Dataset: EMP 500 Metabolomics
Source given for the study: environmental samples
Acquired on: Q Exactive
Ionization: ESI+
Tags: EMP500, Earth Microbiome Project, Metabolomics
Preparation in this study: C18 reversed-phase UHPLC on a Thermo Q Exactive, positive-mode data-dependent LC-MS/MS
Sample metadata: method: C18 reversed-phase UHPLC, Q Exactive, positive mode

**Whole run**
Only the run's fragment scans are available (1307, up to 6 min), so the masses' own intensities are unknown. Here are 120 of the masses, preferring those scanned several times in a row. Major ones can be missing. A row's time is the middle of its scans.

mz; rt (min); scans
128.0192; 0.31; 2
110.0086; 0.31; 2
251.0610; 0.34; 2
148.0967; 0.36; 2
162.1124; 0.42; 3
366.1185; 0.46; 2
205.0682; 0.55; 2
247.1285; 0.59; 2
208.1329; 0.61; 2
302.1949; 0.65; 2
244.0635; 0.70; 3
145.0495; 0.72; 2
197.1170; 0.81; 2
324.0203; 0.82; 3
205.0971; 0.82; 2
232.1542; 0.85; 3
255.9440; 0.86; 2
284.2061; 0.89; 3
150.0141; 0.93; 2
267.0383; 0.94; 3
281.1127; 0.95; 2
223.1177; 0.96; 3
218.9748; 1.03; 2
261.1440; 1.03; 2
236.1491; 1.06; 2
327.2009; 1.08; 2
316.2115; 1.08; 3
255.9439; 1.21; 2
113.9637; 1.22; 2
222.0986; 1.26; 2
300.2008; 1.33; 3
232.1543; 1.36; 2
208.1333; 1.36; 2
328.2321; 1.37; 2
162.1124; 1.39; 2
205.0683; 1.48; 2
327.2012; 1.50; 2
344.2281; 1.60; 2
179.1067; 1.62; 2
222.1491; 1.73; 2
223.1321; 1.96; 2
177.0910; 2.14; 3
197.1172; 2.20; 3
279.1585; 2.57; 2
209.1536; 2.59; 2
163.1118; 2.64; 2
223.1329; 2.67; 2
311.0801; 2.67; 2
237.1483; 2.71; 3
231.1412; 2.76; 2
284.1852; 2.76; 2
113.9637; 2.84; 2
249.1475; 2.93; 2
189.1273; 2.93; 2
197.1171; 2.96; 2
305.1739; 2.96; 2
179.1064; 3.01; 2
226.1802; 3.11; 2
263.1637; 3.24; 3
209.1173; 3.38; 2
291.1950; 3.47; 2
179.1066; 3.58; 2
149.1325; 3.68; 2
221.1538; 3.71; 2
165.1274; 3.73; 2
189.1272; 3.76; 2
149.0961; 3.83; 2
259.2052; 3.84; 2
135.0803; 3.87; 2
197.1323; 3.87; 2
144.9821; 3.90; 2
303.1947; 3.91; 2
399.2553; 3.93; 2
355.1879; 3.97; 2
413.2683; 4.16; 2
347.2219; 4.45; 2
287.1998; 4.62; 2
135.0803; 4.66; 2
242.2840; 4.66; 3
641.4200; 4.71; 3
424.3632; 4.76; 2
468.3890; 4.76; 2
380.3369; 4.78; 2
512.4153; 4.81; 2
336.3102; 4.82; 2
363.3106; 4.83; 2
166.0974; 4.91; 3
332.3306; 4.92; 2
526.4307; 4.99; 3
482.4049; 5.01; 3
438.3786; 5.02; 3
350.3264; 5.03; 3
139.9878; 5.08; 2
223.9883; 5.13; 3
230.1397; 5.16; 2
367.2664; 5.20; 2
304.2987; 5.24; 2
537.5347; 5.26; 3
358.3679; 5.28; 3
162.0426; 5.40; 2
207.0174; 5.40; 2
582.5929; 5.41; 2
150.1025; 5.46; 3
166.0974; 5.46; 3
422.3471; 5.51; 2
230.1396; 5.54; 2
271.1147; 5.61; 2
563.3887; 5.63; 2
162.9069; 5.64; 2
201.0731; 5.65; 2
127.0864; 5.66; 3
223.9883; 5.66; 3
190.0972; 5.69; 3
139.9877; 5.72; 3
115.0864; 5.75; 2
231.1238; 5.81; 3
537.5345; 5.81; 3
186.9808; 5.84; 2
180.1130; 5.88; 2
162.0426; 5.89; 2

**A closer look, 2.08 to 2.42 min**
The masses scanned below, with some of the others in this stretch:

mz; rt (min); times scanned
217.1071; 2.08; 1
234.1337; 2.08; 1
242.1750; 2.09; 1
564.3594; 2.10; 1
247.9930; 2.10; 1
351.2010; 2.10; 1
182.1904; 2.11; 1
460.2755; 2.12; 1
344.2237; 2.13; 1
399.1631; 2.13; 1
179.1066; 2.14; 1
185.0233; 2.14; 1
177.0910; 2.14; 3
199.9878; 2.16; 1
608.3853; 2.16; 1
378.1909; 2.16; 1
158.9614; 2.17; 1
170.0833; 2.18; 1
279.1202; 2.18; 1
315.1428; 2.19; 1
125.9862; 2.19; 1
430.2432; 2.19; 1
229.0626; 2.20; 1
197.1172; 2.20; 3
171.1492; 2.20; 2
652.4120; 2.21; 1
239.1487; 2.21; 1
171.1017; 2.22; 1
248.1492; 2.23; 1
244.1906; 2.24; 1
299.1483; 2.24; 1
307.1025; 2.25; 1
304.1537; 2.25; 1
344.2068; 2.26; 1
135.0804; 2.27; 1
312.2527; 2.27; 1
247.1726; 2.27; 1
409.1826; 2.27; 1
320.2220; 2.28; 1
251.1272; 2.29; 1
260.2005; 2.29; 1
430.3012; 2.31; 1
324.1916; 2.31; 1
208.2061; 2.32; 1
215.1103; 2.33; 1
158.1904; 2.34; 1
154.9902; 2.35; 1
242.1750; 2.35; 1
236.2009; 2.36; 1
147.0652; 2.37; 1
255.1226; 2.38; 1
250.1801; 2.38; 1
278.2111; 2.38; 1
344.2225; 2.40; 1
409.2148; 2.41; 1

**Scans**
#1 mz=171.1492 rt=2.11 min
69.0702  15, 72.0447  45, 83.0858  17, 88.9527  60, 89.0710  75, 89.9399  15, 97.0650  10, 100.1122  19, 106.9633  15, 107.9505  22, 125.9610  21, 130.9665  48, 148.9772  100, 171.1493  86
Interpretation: Likely formula C9H18N2O ([M+H]+, ion C9H19N2O+). Much of the strong signal is not assigned to this ion.

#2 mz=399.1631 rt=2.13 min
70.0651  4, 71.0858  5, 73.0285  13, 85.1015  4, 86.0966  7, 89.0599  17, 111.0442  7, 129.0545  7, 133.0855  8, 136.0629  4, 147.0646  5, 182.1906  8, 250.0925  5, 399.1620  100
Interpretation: By mass alone: 111.0442 C6H7O2+, 89.0599 C4H9O2+, 86.0966 C5H12N+, 73.0285 C3H5O2+, 71.0858 C5H11+. Commonly read as 89.0599 (polyethylene glycol unit), 86.0966 (leucine or isoleucine immonium), though other structures fit.

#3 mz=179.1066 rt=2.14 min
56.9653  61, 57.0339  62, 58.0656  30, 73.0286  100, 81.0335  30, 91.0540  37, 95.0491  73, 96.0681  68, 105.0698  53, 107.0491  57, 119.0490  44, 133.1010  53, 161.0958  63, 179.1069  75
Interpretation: Neutral losses: H2O to 161.0958, CH2O2 to 133.1010. Likely formula C11H14O2 ([M+H]+, ion C11H15O2+). (p = 0.82)

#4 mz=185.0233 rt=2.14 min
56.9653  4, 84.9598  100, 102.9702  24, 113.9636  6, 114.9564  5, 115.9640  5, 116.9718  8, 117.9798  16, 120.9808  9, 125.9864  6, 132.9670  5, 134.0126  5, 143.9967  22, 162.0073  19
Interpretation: Reads as calcium adduct ion (CaC5H9N2O3+). (p = 0.93)

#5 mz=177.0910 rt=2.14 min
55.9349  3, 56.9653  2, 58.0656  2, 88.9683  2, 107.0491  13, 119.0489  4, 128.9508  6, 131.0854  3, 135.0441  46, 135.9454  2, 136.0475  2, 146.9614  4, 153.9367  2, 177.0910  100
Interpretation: The ion is C11H13O2+. (p = 0.99)

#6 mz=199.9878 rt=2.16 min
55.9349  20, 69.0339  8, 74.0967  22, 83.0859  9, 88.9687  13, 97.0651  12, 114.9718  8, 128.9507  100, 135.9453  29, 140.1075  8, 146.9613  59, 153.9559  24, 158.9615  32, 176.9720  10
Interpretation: Reads as inorganic or metal-containing ion. (p = 0.80)

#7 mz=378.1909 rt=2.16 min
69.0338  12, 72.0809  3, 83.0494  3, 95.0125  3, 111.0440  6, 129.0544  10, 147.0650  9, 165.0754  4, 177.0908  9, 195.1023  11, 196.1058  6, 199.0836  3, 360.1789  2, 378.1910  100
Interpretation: Best ion formula, uncertain: C20H28NO6+. (p = 0.83)

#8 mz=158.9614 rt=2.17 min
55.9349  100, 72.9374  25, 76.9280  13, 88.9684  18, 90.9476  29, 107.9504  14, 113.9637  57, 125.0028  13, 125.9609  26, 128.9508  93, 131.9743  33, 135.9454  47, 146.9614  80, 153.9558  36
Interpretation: Reads as salt cluster ion. (p = 0.80)

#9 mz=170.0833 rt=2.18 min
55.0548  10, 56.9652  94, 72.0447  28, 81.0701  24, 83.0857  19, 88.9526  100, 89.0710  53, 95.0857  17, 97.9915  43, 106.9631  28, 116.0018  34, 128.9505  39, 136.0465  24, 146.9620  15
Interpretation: By mass alone: 95.0857 C7H11+, 83.0857 C6H11+, 81.0701 C6H9+, 72.0447 C3H6NO+, 55.0548 C4H7+.

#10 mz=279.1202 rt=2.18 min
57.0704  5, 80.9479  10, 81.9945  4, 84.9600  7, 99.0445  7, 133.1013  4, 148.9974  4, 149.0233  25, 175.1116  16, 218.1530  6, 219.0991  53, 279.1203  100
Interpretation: Neutral losses: C2H4O2 to 219.0991. Likely formula C13H20O5 ([M+Na]+, ion C13H20NaO5+). (p = 0.70)

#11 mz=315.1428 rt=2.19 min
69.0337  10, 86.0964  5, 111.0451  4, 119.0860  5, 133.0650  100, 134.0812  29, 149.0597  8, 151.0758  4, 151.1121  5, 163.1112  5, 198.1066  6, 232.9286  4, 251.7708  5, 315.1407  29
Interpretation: Likely formula C15H22O7 ([M+H]+, ion C15H23O7+). A better scan would help confirm this. (p = 0.87).
Possible structures for C15H22O7 [M+H]+ (probability): [(2S,3R,4R,5R)-2,3,4,5,6-pentahydroxyhexyl] 4-ethylbenzoate, CCc1ccc(C(=O)OCC(O)C(O)C(O)C(O)CO)cc1, p=0.28; not listed, p=0.72

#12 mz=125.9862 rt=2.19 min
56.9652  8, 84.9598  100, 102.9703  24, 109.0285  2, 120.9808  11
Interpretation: Reads as calcium adduct ion (CaC3H4NO2+). (p = 0.65)

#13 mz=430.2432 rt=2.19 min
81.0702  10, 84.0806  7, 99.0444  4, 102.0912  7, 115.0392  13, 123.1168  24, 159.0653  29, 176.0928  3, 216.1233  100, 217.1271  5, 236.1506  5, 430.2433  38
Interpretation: [M+H]+ of C21H35NO8, probably COC(=O)CCC(=O)OCCN1C(C)(C)CC(OC(=O)CCC(=O)OC)CC1(C)C. (p = 0.78). Likely class: Carboxylic acids and derivatives.
Possible structures for C21H35NO8 [M+H]+ (probability): COC(=O)CCC(=O)OCCN1C(C)(C)CC(OC(=O)CCC(=O)OC)CC1(C)C, p=0.78; not listed, p=0.22

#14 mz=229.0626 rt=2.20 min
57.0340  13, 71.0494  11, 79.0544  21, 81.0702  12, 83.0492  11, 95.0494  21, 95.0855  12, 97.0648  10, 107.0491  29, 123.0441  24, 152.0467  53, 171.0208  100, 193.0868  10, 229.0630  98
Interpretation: By mass alone: 123.0441 C7H7O2+, 95.0855 C7H11+, 95.0494 C6H7O+, 79.0544 C6H7+, 57.0340 C3H5O+. Candidate ion formulas, none certain: C10H14O4P+, score 0.23; C11H14ClO3+, score 0.13.

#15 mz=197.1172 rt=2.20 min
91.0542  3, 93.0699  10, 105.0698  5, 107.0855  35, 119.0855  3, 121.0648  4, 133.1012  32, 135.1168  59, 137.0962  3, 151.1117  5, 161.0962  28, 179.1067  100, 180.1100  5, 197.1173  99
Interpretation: C11H16O3, seen as [M+H]+. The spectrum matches Loliolide, CC1(C)CC(O)CC2(C)OC(=O)C=C12 (MSI level 2).

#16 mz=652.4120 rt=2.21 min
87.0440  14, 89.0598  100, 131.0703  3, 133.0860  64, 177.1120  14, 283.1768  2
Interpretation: [M+NH4]+ of C28H58O15, probably HO-PEG14-OH, OCCOCCOCCOCCOCCOCCOCCOCCOCCOCCOCCOCCOCCOCCO. (p = 0.86).
Possible structures for C28H58O15 [M+NH4]+ (probability): HO-PEG14-OH, OCCOCCOCCOCCOCCOCCOCCOCCOCCOCCOCCOCCOCCOCCO, p=0.86; not listed, p=0.14

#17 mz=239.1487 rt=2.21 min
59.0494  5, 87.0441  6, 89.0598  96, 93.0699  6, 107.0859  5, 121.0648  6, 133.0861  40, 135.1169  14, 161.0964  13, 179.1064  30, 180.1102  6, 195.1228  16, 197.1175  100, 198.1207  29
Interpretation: The ion is C10H23O6+. A better scan would help confirm this.

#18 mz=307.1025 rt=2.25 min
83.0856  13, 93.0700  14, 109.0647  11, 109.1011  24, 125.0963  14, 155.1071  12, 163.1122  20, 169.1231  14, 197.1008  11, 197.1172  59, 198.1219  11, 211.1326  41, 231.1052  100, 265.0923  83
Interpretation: Neutral losses: C2H2O to 265.0923. By mass alone: 169.1231 C10H17O2+, 93.0700 C7H9+, 83.0856 C6H11+. Candidate ion formulas, none certain: C13H23O4S2+, score 0.61. Top candidate: [M+H]+ of C13H22O4S2.

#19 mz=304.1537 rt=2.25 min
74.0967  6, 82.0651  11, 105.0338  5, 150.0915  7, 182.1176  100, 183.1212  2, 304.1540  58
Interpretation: Neutral formula C17H21NO4 ([M+H]+); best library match Cocaine, SMILES COC(=O)C1C(OC(=O)c2ccccc2)CC2CCC1N2C.

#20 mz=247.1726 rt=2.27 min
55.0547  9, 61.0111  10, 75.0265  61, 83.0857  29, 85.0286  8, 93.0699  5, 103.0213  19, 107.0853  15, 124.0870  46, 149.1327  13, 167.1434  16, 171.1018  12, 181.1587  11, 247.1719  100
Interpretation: The ion at 124.0870 would be the monomer if this is a proton-bound dimer. By mass alone: 83.0857 C6H11+, 55.0547 C4H7+.

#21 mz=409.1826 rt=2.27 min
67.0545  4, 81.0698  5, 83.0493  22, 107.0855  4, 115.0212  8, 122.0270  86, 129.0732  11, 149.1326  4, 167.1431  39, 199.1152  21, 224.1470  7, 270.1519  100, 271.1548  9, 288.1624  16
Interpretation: Likely formula C17H32N2O5S2 ([M+H]+, ion C17H33N2O5S2+). (p = 0.95)

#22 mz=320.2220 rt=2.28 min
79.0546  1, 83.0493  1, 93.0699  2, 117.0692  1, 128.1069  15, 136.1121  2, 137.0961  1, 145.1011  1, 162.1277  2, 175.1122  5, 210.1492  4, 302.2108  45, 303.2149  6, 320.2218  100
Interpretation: Likely formula C19H29NO3 ([M+H]+, ion C19H30NO3+). (p = 0.85)

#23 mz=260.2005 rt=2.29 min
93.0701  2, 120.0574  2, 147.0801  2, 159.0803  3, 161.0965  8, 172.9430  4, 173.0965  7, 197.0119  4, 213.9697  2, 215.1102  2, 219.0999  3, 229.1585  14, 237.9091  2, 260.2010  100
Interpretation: The ion is C17H26NO+. (p = 0.92)

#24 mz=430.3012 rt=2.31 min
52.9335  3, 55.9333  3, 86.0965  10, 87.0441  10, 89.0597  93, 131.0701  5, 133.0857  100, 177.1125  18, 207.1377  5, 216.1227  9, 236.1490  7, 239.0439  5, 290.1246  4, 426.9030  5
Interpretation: Likely formula C19H40O9 ([M+NH4]+, ion C19H44NO9+). (p = 0.96).
Possible structures for C19H40O9 [M+NH4]+ (probability): CC(CO)OCC(C)OCC(C)OCCOCCOCCOCCOCCO (in silico), p=0.15; CCCOCCOCCOCCOCCOCCOCCOCCOCCO, p=0.07; CC(C)OCCOCCOCCOCCOCCOCCOCCOCCO, p=0.04; CC(O)COC(C)COC(C)COCCOCCOCCOCCOCCO (in silico), p=0.03; not listed, p=0.71

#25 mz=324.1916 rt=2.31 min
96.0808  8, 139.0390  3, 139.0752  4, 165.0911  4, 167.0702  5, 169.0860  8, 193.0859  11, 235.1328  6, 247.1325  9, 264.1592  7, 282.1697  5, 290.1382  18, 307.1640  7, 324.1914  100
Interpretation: By mass alone: 139.0390 C7H7O3+, 96.0808 C6H10N+. Candidate ion formulas, none certain: C16H26N3O4+, score 0.92. Top candidate: [M+H]+ of C16H25N3O4.

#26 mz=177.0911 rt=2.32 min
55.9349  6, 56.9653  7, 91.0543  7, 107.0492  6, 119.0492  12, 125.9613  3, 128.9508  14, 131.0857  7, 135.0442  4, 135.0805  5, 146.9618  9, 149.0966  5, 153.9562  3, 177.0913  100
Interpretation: Neutral losses: CO to 149.0966, C2H2O to 135.0805, C3H6 to 135.0442, CH2O2 to 131.0857. The ion is C11H13O2+. (p = 0.99).
Possible structures for C11H12O2 [M+H]+ (probability): Allyl phenylacetate, C=CCOC(=O)Cc1ccccc1, p=0.25; 7-hydroxy-2,5-dimethyl-chromen, Cc1cc(O)cc2c1C=CC(C)O2, p=0.17; 2,2-dimethyl-2H-chromen-5-ol, CC1(C)C=Cc2c(O)cccc2O1, p=0.05; not listed, p=0.53

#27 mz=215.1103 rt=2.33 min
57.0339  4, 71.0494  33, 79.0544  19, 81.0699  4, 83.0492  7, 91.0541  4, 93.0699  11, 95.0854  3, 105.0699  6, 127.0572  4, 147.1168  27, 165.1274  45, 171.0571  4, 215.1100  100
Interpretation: By mass alone: 93.0699 C7H9+, 83.0492 C5H7O+, 79.0544 C6H7+, 71.0494 C4H7O+, 57.0339 C3H5O+. Candidate ion formulas, none certain: C11H19O2S+, score 0.85.

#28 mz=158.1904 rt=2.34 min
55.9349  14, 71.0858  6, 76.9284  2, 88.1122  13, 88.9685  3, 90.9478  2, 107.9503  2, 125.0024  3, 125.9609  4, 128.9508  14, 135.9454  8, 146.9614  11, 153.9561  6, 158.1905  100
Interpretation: Best ion formula, uncertain: C10H24N+. This spectrum alone may not be enough to confirm it.

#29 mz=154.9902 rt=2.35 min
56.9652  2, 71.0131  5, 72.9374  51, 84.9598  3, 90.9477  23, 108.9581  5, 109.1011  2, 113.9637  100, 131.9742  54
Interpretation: Reads as inorganic or metal-containing ion. (p = 0.80)

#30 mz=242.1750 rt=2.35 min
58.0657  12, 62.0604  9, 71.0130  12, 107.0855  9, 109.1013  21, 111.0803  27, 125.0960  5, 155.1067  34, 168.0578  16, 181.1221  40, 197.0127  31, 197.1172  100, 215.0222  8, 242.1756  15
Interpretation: Neutral losses: C2H7N to 197.1172. By mass alone: 155.1067 C9H15O2+, 109.1013 C8H13+, 107.0855 C8H11+, 71.0130 C3H3O2+, 58.0657 C3H8N+. Candidate ion formulas, none certain: C13H24NO3+, score 0.81.

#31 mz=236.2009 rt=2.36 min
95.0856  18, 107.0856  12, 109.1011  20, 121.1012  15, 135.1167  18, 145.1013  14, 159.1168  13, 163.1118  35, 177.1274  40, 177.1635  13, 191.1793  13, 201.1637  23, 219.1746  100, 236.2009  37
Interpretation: The ion is C15H26NO+. (p = 1.00)

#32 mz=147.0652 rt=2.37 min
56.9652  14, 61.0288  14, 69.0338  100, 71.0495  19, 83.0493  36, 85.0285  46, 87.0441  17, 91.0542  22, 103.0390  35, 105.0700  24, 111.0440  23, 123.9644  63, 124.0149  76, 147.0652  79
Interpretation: The ion is C6H11O4+. (p = 1.00).
Possible structures (probability): Isosorbide, OC1COC2C(O)COC12 as [M+H]+, p=0.21; 1,5-anhydro-glucitol, OCC1OCC(O)C(O)C1O as [M+H-H2O]+, p=0.08; Arabino-2-deoxyhexose, OCC1OC(O)CC(O)C1O as [M+H-H2O]+, p=0.07; 2-[(1R)-1,2-dihydroxyethyl]oxolane-3,4-diol, OCC(O)C1OCC(O)C1O as [M+H-H2O]+, p=0.05; 5-[(1R)-1,2-dihydroxyethyl]oxolane-2,4-diol, OCC(O)C1OC(O)CC1O as [M+H-H2O]+, p=0.03; not listed, p=0.56

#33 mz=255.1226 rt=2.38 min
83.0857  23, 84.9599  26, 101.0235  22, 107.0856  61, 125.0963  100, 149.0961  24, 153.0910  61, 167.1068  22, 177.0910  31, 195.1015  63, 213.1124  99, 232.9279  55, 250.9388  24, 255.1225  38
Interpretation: Neutral losses: C2H2O to 213.1124, C2H4O2 to 195.1015. Likely formula C13H18O5 ([M+H]+, ion C13H19O5+). (p = 0.75)

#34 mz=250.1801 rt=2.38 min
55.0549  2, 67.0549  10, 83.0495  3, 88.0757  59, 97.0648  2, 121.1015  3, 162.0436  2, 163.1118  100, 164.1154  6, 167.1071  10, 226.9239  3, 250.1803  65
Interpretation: Likely formula C15H23NO2 ([M+H]+, ion C15H24NO2+). (p = 0.91)

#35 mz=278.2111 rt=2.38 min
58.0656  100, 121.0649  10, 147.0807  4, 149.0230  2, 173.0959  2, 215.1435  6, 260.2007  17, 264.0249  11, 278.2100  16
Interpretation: Venlafaxine, C17H27NO2, [M+H]+, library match (level 2). SMILES COc1ccc(C(CN(C)C)C2(O)CCCCC2)cc1 The spectrum does not separate it from Zenidolol (Cc1ccc(OCC(O)C(C)NC(C)C)c2c1CCC2).

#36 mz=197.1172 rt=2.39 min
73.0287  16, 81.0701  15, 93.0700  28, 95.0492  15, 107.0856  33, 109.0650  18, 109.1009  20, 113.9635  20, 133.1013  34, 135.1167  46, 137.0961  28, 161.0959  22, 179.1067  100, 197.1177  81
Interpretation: Tentative: Loliolide (C11H16O3, [M+H]+), CC1(C)CC(O)CC2(C)OC(=O)C=C12, or a close isomer.

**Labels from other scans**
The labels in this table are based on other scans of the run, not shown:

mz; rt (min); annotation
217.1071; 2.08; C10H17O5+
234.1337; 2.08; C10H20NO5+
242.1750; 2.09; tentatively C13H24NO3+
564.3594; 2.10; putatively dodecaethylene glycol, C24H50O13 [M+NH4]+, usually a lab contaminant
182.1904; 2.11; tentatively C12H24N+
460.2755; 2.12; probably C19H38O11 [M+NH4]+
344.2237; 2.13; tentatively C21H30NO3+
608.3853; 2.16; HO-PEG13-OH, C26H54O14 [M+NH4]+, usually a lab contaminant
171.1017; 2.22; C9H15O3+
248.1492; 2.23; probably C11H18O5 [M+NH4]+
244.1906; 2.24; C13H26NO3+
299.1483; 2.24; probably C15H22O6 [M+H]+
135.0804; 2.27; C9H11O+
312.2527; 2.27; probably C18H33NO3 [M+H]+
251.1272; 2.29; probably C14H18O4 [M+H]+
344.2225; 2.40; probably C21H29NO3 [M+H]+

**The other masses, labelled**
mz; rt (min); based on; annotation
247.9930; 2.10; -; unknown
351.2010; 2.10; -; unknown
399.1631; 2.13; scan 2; unknown
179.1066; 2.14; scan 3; probably C11H14O2 [M+H]+
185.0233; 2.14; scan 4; probably a calcium adduct ion
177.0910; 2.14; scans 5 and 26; C11H13O2+
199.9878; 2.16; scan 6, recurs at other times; probably an inorganic or metal-containing ion (perhaps background, or a peak's tail)
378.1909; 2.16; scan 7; tentatively C20H28NO6+
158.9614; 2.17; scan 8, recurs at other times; probably a salt cluster ion (perhaps background, or a peak's tail)
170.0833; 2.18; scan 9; unknown
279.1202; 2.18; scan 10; probably C13H20O5 [M+Na]+
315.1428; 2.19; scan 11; probably C15H22O7 [M+H]+
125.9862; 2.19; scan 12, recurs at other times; probably a calcium adduct ion (perhaps background, or a peak's tail)
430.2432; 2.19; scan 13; likely COC(=O)CCC(=O)OCCN1C(C)(C)CC(OC(=O)CCC(=O)OC)CC1(C)C, C21H35NO8 [M+H]+, usually a lab contaminant
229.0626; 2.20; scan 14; unknown
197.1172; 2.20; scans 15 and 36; putatively Loliolide, C11H16O3 [M+H]+
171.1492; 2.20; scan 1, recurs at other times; probably C9H18N2O [M+H]+ (the spectrum may be mixed) (perhaps background, or a peak's tail)
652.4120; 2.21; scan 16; likely HO-PEG14-OH, C28H58O15 [M+NH4]+, usually a lab contaminant
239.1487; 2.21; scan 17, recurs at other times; probably C10H23O6+ (perhaps background, or a peak's tail)
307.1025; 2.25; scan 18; unknown
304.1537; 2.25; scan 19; putatively Cocaine, C17H21NO4 [M+H]+
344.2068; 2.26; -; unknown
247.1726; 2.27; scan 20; unknown
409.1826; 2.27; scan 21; probably C17H32N2O5S2 [M+H]+
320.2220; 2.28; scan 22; probably C19H29NO3 [M+H]+
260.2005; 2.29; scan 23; C17H26NO+
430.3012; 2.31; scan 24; probably C19H40O9 [M+NH4]+
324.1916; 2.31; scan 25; unknown
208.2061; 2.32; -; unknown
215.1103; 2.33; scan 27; unknown
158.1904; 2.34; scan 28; tentatively C10H24N+
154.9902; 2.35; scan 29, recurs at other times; probably an inorganic or metal-containing ion (perhaps background, or a peak's tail)
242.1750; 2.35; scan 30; unknown
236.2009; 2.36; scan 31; C15H26NO+
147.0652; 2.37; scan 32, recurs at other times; C6H11O4+ (perhaps background, or a peak's tail)
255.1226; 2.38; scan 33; probably C13H18O5 [M+H]+
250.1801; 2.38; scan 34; probably C15H23NO2 [M+H]+
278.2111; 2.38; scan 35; putatively Venlafaxine or an isomer, C17H27NO2 [M+H]+
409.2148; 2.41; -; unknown